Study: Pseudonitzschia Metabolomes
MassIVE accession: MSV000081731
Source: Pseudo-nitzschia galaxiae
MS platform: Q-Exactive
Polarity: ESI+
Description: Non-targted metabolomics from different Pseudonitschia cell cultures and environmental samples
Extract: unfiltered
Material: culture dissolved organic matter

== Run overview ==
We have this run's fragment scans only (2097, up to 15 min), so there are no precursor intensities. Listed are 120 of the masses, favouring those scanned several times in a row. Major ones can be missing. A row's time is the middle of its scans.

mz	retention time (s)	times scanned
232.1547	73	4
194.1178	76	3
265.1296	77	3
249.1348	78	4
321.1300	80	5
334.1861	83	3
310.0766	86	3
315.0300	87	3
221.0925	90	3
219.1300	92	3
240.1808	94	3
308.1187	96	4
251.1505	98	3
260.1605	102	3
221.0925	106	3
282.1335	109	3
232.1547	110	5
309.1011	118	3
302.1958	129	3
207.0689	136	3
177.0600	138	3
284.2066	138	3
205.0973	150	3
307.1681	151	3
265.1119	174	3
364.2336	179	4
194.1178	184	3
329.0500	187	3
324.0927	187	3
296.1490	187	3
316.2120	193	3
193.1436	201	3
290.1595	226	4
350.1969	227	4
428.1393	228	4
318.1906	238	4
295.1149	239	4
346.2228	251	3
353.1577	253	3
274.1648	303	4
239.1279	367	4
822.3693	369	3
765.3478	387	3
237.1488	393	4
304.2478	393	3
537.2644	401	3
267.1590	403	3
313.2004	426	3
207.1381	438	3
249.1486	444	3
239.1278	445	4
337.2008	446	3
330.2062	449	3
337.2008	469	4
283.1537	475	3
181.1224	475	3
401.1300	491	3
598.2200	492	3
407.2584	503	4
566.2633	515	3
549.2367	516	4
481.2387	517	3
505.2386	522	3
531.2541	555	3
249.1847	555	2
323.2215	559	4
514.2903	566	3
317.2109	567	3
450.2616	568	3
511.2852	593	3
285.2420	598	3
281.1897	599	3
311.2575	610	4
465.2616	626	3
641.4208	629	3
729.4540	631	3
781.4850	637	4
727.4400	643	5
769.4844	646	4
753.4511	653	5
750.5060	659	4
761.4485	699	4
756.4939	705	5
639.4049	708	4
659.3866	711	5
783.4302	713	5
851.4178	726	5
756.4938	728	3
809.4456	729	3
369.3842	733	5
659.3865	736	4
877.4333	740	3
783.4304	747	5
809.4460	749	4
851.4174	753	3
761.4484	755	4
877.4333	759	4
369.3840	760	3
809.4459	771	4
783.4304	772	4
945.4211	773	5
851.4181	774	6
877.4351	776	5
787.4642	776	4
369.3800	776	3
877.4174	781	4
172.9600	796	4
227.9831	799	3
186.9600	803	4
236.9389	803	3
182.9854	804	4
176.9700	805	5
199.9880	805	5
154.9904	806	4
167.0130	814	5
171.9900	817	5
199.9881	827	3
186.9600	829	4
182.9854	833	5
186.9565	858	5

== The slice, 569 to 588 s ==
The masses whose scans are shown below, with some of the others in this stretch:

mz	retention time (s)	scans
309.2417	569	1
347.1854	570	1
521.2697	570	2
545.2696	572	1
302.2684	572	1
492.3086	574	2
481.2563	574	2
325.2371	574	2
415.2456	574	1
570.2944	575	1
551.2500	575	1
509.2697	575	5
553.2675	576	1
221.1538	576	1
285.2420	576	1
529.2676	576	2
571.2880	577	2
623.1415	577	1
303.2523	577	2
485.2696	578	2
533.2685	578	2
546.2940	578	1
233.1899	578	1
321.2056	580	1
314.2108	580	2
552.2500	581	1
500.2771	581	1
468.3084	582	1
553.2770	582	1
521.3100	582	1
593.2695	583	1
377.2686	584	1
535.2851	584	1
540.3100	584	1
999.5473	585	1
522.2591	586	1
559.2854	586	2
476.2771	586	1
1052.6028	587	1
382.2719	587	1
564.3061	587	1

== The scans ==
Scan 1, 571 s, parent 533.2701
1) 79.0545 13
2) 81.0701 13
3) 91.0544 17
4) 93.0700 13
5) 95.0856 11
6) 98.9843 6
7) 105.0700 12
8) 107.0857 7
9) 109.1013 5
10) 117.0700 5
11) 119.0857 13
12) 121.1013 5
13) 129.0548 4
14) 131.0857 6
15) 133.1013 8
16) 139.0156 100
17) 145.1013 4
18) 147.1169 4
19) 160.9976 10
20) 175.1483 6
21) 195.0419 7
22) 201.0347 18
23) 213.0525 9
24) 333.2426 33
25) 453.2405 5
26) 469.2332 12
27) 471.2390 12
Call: By mass alone: 133.1013 C10H13+, 131.0857 C10H11+, 121.1013 C9H13+, 119.0857 C9H11+, 107.0857 C8H11+, 105.0700 C8H9+, 95.0856 C7H11+, 93.0700 C7H9+, 91.0544 C7H7+, 81.0701 C6H9+, 79.0545 C6H7+. Commonly read as 91.0544 (benzyl or tropylium), though other structures fit.

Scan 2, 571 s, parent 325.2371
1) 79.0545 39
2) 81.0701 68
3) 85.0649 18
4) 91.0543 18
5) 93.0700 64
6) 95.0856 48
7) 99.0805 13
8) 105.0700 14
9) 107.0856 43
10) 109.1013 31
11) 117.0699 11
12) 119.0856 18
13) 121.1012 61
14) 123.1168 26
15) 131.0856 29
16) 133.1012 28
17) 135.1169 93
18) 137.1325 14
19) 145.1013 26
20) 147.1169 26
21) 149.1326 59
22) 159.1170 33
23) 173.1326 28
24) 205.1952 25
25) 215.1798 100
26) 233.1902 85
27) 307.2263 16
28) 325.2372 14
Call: Likely the lipid MG 16:3 (C19H32O4, [M+H]+).
Annotated peaks:
- 325.2372: precursor
- 307.2263: C19H31O3+ (H2O lost)
- 233.1902: C16H25O+ (C3H8O3 lost)
- 215.1798: C16H23+
- 205.1952: C15H25+
- 173.1326: C13H17+
- 159.1170: C12H15+
- 149.1326: C11H17+
- 147.1169: C11H15+
- 145.1013: C11H13+
- 137.1325: C10H17+
- 135.1169: C10H15+
- 133.1012: C10H13+
- 131.0856: C10H11+
- 123.1168: C9H15+
- 121.1012: C9H13+
- 119.0856: C9H11+
- 117.0699: C9H9+
- 109.1013: C8H13+
- 107.0856: C8H11+
- 105.0700: C8H9+
- 99.0805: C6H11O+
- 95.0856: C7H11+
- 93.0700: C7H9+
- 91.0543: C7H7+
- 85.0649: C5H9O+
- 81.0701: C6H9+
- 79.0545: C6H7+

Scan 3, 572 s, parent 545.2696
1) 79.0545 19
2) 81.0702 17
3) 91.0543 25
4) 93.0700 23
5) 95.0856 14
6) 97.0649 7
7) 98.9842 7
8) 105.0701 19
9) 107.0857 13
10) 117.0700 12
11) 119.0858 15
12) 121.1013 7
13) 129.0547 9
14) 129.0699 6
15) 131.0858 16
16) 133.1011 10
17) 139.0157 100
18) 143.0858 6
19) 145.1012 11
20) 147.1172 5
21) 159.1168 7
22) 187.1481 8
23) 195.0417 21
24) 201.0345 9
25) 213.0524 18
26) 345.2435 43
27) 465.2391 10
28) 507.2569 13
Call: Tentative formulas, best first: C27H46O7PS+ 0.66. The first would be C27H45O7PS as [M+H]+. Under C27H46O7PS+: peaks explained: 465.2391 C25H38O6P+, 345.2435 C22H33O3+, 213.0524 C6H14O6P+, 195.0417 C6H12O5P+, 187.1481 C14H19+, 159.1168 C12H15+, 147.1172 C11H15+, 145.1012 C11H13+, 143.0858 C11H11+, 139.0157 C3H8O4P+, 133.1011 C10H13+, 131.0858 C10H11+, 129.0699 C10H9+, 129.0547 C6H9O3+, 121.1013 C9H13+, 119.0858 C9H11+, 117.0700 C9H9+, 107.0857 C8H11+, 105.0701 C8H9+, 98.9842 H4O4P+, 97.0649 C6H9O+, 95.0856 C7H11+, 93.0700 C7H9+, 91.0543 C7H7+, 81.0702 C6H9+, 79.0545 C6H7+.

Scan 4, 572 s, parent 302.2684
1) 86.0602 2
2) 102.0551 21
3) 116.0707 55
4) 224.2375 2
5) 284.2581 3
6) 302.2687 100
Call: Likely CCCCCCCCCCCCCNC(C(=O)O)C(C)O or a close isomer (C17H35NO3, [M+H]+).
Annotated peaks:
- 302.2687: precursor
- 284.2581: C17H34NO2+ (H2O lost)
- 224.2375: C15H30N+ (C2H6O3 lost)
- 116.0707: C5H10NO2+
- 102.0551: C4H8NO2+
- 86.0602: C4H8NO+

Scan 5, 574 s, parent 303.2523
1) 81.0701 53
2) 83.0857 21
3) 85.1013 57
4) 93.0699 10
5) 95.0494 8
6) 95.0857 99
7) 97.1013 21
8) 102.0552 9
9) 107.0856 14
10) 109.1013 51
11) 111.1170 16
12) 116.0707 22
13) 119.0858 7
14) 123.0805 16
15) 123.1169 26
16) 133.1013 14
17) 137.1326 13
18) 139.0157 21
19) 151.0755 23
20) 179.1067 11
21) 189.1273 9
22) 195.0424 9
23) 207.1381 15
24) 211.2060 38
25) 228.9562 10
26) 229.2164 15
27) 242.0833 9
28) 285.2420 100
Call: Tentatively the lipid MG 14:0 (C17H34O4, [M+H]+).
Annotated peaks:
- 285.2420: C17H33O3+ (H2O lost)
- 229.2164: C14H29O2+ (C3H6O2 lost)
- 211.2060: C14H27O+ (C3H8O3 lost)
- 137.1326: C10H17+
- 133.1013: C10H13+
- 123.1169: C9H15+
- 123.0805: C8H11O+
- 119.0858: C9H11+
- 111.1170: C8H15+
- 109.1013: C8H13+
- 107.0856: C8H11+
- 97.1013: C7H13+
- 95.0857: C7H11+
- 95.0494: C6H7O+
- 93.0699: C7H9+
- 85.1013: C6H13+
- 83.0857: C6H11+
- 81.0701: C6H9+

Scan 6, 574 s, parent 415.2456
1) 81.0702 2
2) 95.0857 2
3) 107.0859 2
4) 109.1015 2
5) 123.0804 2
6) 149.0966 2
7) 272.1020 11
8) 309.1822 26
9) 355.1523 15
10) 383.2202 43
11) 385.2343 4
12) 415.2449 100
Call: Ion C23H36NaO5+, likely [M+Na]+ of C23H36O5; structure open.
Annotated peaks:
- 415.2449: precursor
- 385.2343: C22H34NaO4+ (CH2O lost)
- 383.2202: C22H32NaO4+ (CH4O lost)
- 309.1822: C19H26NaO2+
- 272.1020: C14H17NaO4+•
- 149.0966: C10H13O+
- 123.0804: C8H11O+
- 109.1015: C8H13+
- 107.0859: C8H11+
- 95.0857: C7H11+
- 81.0702: C6H9+

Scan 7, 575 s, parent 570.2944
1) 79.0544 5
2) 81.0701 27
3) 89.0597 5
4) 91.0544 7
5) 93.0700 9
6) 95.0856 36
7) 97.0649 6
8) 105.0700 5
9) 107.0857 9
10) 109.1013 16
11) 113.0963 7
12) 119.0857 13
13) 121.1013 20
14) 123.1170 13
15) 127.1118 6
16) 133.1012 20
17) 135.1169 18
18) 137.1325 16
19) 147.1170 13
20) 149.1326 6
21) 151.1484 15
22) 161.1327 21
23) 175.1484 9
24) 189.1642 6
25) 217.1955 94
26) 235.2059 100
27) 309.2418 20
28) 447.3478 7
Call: Ion C25H48NO11S+, likely [M+NH4]+ of C25H44O11S; structure open.
Annotated peaks:
- 309.2418: C19H33O3+
- 235.2059: C16H27O+
- 217.1955: C16H25+
- 189.1642: C14H21+
- 175.1484: C13H19+
- 161.1327: C12H17+
- 151.1484: C11H19+
- 149.1326: C11H17+
- 147.1170: C11H15+
- 137.1325: C10H17+
- 135.1169: C10H15+
- 133.1012: C10H13+
- 127.1118: C8H15O+
- 123.1170: C9H15+
- 121.1013: C9H13+
- 119.0857: C9H11+
- 113.0963: C7H13O+
- 109.1013: C8H13+
- 107.0857: C8H11+
- 105.0700: C8H9+
- 97.0649: C6H9O+
- 95.0856: C7H11+
- 93.0700: C7H9+
- 91.0544: C7H7+
- 89.0597: C4H9O2+
- 81.0701: C6H9+
- 79.0544: C6H7+

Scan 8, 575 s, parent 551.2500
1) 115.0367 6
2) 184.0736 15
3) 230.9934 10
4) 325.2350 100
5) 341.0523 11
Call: Likely the lipid SQMG 14:0 (C23H44O11S, [M+Na]+).
Annotated peaks:
- 341.0523: C9H18NaO10S+
- 325.2350: C17H34NaO4+
- 115.0367: C3H8NaO3+

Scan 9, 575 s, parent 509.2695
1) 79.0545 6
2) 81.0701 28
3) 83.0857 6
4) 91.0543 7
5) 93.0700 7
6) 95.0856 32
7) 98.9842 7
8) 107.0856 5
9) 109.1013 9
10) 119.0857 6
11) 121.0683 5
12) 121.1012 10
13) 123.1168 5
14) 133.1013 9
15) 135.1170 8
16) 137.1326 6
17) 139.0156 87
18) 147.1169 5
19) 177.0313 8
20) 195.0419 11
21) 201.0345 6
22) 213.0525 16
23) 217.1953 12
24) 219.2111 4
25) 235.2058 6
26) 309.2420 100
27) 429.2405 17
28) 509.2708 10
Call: By mass alone: 137.1326 C10H17+, 135.1170 C10H15+, 133.1013 C10H13+, 121.1012 C9H13+, 119.0857 C9H11+, 109.1013 C8H13+, 95.0856 C7H11+, 93.0700 C7H9+, 91.0543 C7H7+, 83.0857 C6H11+, 81.0701 C6H9+, 79.0545 C6H7+.

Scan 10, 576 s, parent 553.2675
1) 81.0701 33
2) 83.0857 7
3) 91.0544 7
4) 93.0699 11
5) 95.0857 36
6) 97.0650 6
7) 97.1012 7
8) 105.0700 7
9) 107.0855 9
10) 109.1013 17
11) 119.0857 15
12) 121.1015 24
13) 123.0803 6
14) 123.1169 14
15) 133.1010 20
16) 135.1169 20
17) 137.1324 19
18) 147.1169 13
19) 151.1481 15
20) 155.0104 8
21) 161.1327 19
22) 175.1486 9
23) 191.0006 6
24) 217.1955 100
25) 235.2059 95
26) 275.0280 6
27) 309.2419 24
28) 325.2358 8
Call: Elutes with scan 7, and the two masses fit one molecule, C25H44O11S, as [M+NH4]+ there and [M+H]+ here. Tentatively the lipid SQMG 16:2 (C25H44O11S, [M+H]+).
Annotated peaks:
- 309.2419: C19H33O3+
- 235.2059: C16H27O+
- 217.1955: C16H25+
- 191.0006: C6H7O5S+
- 175.1486: C13H19+
- 161.1327: C12H17+
- 151.1481: C11H19+
- 147.1169: C11H15+
- 137.1324: C10H17+
- 135.1169: C10H15+
- 133.1010: C10H13+
- 123.1169: C9H15+
- 123.0803: C8H11O+
- 121.1015: C9H13+
- 119.0857: C9H11+
- 109.1013: C8H13+
- 107.0855: C8H11+
- 105.0700: C8H9+
- 97.1012: C7H13+
- 97.0650: C6H9O+
- 95.0857: C7H11+
- 93.0699: C7H9+
- 91.0544: C7H7+
- 83.0857: C6H11+
- 81.0701: C6H9+

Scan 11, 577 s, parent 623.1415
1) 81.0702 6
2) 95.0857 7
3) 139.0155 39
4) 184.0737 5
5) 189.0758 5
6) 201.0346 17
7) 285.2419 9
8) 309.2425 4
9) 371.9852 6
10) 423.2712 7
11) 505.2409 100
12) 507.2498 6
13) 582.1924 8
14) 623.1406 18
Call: By mass alone: 95.0857 C7H11+, 81.0702 C6H9+.

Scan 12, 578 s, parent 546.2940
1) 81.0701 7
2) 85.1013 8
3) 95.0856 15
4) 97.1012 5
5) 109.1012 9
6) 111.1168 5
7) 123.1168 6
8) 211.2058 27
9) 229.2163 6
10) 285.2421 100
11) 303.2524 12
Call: Comes out with scan 8, and together they fit one molecule, C23H44O11S, as [M+Na]+ there and [M+NH4]+ here. Tentatively the lipid SQMG 14:0 (C23H44O11S, [M+NH4]+).
Annotated peaks:
- 303.2524: C17H35O4+
- 285.2421: C17H33O3+
- 229.2163: C14H29O2+
- 211.2058: C14H27O+
- 123.1168: C9H15+
- 111.1168: C8H15+
- 109.1012: C8H13+
- 97.1012: C7H13+
- 95.0856: C7H11+
- 85.1013: C6H13+
- 81.0701: C6H9+

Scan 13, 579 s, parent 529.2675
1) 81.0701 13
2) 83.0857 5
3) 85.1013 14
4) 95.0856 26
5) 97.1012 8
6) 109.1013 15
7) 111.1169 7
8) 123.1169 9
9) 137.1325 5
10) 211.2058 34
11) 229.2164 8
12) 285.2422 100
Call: Comes out with scan 8, and the two masses fit one molecule, C23H44O11S, as [M+Na]+ there and [M+H]+ here. Likely the lipid SQMG 14:0 (C23H44O11S, [M+H]+).
Annotated peaks:
- 285.2422: C17H33O3+
- 229.2164: C14H29O2+
- 211.2058: C14H27O+
- 137.1325: C10H17+
- 123.1169: C9H15+
- 111.1169: C8H15+
- 109.1013: C8H13+
- 97.1012: C7H13+
- 95.0856: C7H11+
- 85.1013: C6H13+
- 83.0857: C6H11+
- 81.0701: C6H9+

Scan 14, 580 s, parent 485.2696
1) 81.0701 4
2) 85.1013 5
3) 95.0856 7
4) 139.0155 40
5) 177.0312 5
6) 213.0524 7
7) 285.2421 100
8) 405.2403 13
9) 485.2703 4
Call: By mass alone: 95.0856 C7H11+, 85.1013 C6H13+.

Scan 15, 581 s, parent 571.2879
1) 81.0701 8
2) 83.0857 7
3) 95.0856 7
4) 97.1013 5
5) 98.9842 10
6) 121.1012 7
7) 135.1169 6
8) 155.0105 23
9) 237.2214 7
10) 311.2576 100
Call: Tentatively the lipid LPI 16:1 (C25H47O12P, [M+H]+).
Annotated peaks:
- 311.2576: C19H35O3+
- 237.2214: C16H29O+
- 155.0105: C3H8O5P+
- 135.1169: C10H15+
- 121.1012: C9H13+
- 98.9842: H4O4P+
- 97.1013: C7H13+
- 95.0856: C7H11+
- 83.0857: C6H11+
- 81.0701: C6H9+

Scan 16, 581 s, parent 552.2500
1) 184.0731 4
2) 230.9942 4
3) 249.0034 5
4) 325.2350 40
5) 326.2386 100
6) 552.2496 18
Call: Tentative formulas, best first: C28H39N3NaO5S+ 0.14.

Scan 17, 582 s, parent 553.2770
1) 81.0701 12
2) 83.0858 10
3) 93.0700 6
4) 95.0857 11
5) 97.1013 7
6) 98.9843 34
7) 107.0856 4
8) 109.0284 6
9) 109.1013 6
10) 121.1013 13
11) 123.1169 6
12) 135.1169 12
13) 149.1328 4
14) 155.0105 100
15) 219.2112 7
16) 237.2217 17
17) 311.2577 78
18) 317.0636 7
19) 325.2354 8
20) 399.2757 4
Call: Tentatively the lipid LPI 16:1 (C25H47O12P, [M+H-H2O]+).
Annotated peaks:
- 399.2757: C22H39O6+
- 317.0636: C9H18O10P+
- 311.2577: C19H35O3+
- 237.2217: C16H29O+
- 219.2112: C16H27+
- 155.0105: C3H8O5P+
- 149.1328: C11H17+
- 135.1169: C10H15+
- 123.1169: C9H15+
- 121.1013: C9H13+
- 109.1013: C8H13+
- 109.0284: C6H5O2+
- 107.0856: C8H11+
- 98.9843: H4O4P+
- 97.1013: C7H13+
- 95.0857: C7H11+
- 93.0700: C7H9+
- 83.0858: C6H11+
- 81.0701: C6H9+

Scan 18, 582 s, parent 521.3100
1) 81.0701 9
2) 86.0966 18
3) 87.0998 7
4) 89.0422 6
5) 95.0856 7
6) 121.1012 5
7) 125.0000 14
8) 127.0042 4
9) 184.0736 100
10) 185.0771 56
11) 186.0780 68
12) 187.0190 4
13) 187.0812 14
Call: By mass alone: 95.0856 C7H11+, 86.0966 C5H12N+, 81.0701 C6H9+.

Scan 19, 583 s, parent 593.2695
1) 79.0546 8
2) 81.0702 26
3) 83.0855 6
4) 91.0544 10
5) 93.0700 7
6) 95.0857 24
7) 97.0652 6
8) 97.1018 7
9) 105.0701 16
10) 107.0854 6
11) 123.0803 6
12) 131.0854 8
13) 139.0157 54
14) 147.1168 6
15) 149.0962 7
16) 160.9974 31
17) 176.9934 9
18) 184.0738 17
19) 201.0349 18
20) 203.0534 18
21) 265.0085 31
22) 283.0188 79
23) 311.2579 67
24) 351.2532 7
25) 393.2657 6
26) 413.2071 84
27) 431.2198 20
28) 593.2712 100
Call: Ion C25H47NaO12P+, likely [M+Na]+ of C25H47O12P; structure open. Likely class: Glycerophospholipids.
Annotated peaks:
- 593.2712: precursor
- 431.2198: C21H36O7P+
- 413.2071: C19H35NaO6P+
- 351.2532: C21H35O4+
- 311.2579: C19H35O3+
- 283.0188: C6H13NaO9P+
- 265.0085: C6H11NaO8P+
- 203.0534: C6H12NaO6+
- 176.9934: C3H7NaO5P+
- 160.9974: C3H7NaO4P+
- 149.0962: C10H13O+
- 147.1168: C11H15+
- 131.0854: C10H11+
- 123.0803: C8H11O+
- 107.0854: C8H11+
- 105.0701: C8H9+
- 97.1018: C7H13+
- 97.0652: C6H9O+
- 95.0857: C7H11+
- 93.0700: C7H9+
- 91.0544: C7H7+
- 83.0855: C6H11+
- 81.0702: C6H9+
- 79.0546: C6H7+

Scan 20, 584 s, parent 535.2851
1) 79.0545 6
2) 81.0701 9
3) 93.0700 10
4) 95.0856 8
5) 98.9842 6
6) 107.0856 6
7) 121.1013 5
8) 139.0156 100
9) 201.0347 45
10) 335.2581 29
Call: By mass alone: 121.1013 C9H13+, 107.0856 C8H11+, 95.0856 C7H11+, 93.0700 C7H9+, 81.0701 C6H9+, 79.0545 C6H7+. Tentative formulas, best first: C26H48O7PS+ 0.09.

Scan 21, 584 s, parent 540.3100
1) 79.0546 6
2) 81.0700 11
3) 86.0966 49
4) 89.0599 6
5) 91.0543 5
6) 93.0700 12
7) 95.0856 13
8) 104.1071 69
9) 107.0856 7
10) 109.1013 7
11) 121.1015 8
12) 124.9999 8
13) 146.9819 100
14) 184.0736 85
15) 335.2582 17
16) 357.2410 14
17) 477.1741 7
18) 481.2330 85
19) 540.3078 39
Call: By mass alone: 121.1015 C9H13+, 109.1013 C8H13+, 107.0856 C8H11+, 104.1071 C5H14NO+, 95.0856 C7H11+, 93.0700 C7H9+, 91.0543 C7H7+, 89.0599 C4H9O2+, 86.0966 C5H12N+, 81.0700 C6H9+, 79.0546 C6H7+. Commonly read as 104.1071 (choline), though other structures fit.

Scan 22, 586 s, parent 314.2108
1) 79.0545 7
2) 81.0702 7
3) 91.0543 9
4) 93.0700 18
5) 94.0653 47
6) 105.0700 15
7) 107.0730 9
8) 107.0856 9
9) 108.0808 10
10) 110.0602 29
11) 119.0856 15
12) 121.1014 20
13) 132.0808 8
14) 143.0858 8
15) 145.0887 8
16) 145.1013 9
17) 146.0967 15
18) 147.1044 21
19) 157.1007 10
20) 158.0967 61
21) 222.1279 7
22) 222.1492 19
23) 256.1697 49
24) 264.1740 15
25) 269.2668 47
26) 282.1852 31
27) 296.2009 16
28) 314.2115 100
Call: Tentative composition C20H28NO2+. This ion alone may not settle the call.
Annotated peaks:
- 314.2115: precursor
- 296.2009: C20H26NO+ (H2O lost)
- 282.1852: C19H24NO+ (CH4O lost)
- 264.1740: C19H22N+
- 256.1697: C17H22NO+ (C3H6O lost)
- 222.1492: C13H20NO2+ (C7H8 lost)
- 158.0967: C11H12N+
- 157.1007: C12H13+
- 147.1044: C10H13N+•
- 146.0967: C10H12N+
- 145.1013: C11H13+
- 145.0887: C10H11N+•
- 143.0858: C11H11+
- 132.0808: C9H10N+
- 121.1014: C9H13+
- 119.0856: C9H11+
- 110.0602: C6H8NO+
- 108.0808: C7H10N+
- 107.0856: C8H11+
- 107.0730: C7H9N+•
- 105.0700: C8H9+
- 94.0653: C6H8N+
- 93.0700: C7H9+
- 91.0543: C7H7+
- 81.0702: C6H9+
- 79.0545: C6H7+

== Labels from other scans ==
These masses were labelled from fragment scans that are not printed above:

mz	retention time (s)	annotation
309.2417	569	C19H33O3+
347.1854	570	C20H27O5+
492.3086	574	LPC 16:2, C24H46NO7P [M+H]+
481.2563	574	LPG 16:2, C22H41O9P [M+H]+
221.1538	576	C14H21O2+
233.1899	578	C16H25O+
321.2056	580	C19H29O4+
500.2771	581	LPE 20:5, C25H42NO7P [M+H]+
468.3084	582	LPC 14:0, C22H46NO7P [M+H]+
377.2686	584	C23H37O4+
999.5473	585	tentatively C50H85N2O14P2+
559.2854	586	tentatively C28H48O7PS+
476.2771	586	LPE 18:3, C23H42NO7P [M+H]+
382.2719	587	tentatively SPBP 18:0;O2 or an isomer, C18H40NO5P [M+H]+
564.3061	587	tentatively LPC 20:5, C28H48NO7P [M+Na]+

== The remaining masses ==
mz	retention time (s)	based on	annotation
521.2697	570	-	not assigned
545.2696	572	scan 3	not assigned
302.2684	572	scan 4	likely CCCCCCCCCCCCCNC(C(=O)O)C(C)O or an isomer, C17H35NO3 [M+H]+
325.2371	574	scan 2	likely MG 16:3, C19H32O4 [M+H]+
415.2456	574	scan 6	probably C23H36O5 [M+Na]+
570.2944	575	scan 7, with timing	probably [M+NH4]+ of the molecule that gives 553.2675 (tentatively SQMG 16:2)
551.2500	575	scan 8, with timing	probably [M+Na]+ of the molecule that gives 529.2676 (likely SQMG 14:0)
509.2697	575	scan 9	not assigned
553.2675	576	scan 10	tentatively SQMG 16:2, C25H44O11S [M+H]+
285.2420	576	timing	probably [M+H-H2O]+ of the molecule that gives 303.2523 (tentatively MG 14:0)
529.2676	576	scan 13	likely SQMG 14:0, C23H44O11S [M+H]+
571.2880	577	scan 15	tentatively LPI 16:1, C25H47O12P [M+H]+
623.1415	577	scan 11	not assigned
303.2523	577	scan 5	tentatively MG 14:0, C17H34O4 [M+H]+
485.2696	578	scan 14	not assigned
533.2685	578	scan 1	not assigned
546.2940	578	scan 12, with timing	probably [M+NH4]+ of the molecule that gives 529.2676 (likely SQMG 14:0)
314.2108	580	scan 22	tentatively C20H28NO2+
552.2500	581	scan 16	not assigned
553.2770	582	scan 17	tentatively LPI 16:1, C25H47O12P [M+H-H2O]+
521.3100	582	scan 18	not assigned
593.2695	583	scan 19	probably C25H47O12P [M+Na]+
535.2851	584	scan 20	not assigned
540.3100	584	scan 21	not assigned
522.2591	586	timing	probably [M+Na]+ of the molecule that gives 500.2771 (LPE 20:5)
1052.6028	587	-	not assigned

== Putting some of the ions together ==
- At 576 s, 2 masses probably come from one molecule, tentatively SQMG 16:2 (C25H44O11S): 553.2675 [M+H]+ and 570.2944 [M+NH4]+.
- At 576 s, 3 masses probably come from one molecule, likely SQMG 14:0 (C23H44O11S): 529.2676 [M+H]+, 551.2500 [M+Na]+ and 546.2940 [M+NH4]+.
- At 577 s, 2 masses probably come from one molecule, tentatively MG 14:0 (C17H34O4): 303.2523 [M+H]+ and 285.2420 [M+H-H2O]+.
- At 581 s, 2 masses probably come from one molecule, LPE 20:5 (C25H42NO7P): 500.2771 [M+H]+ and 522.2591 [M+Na]+.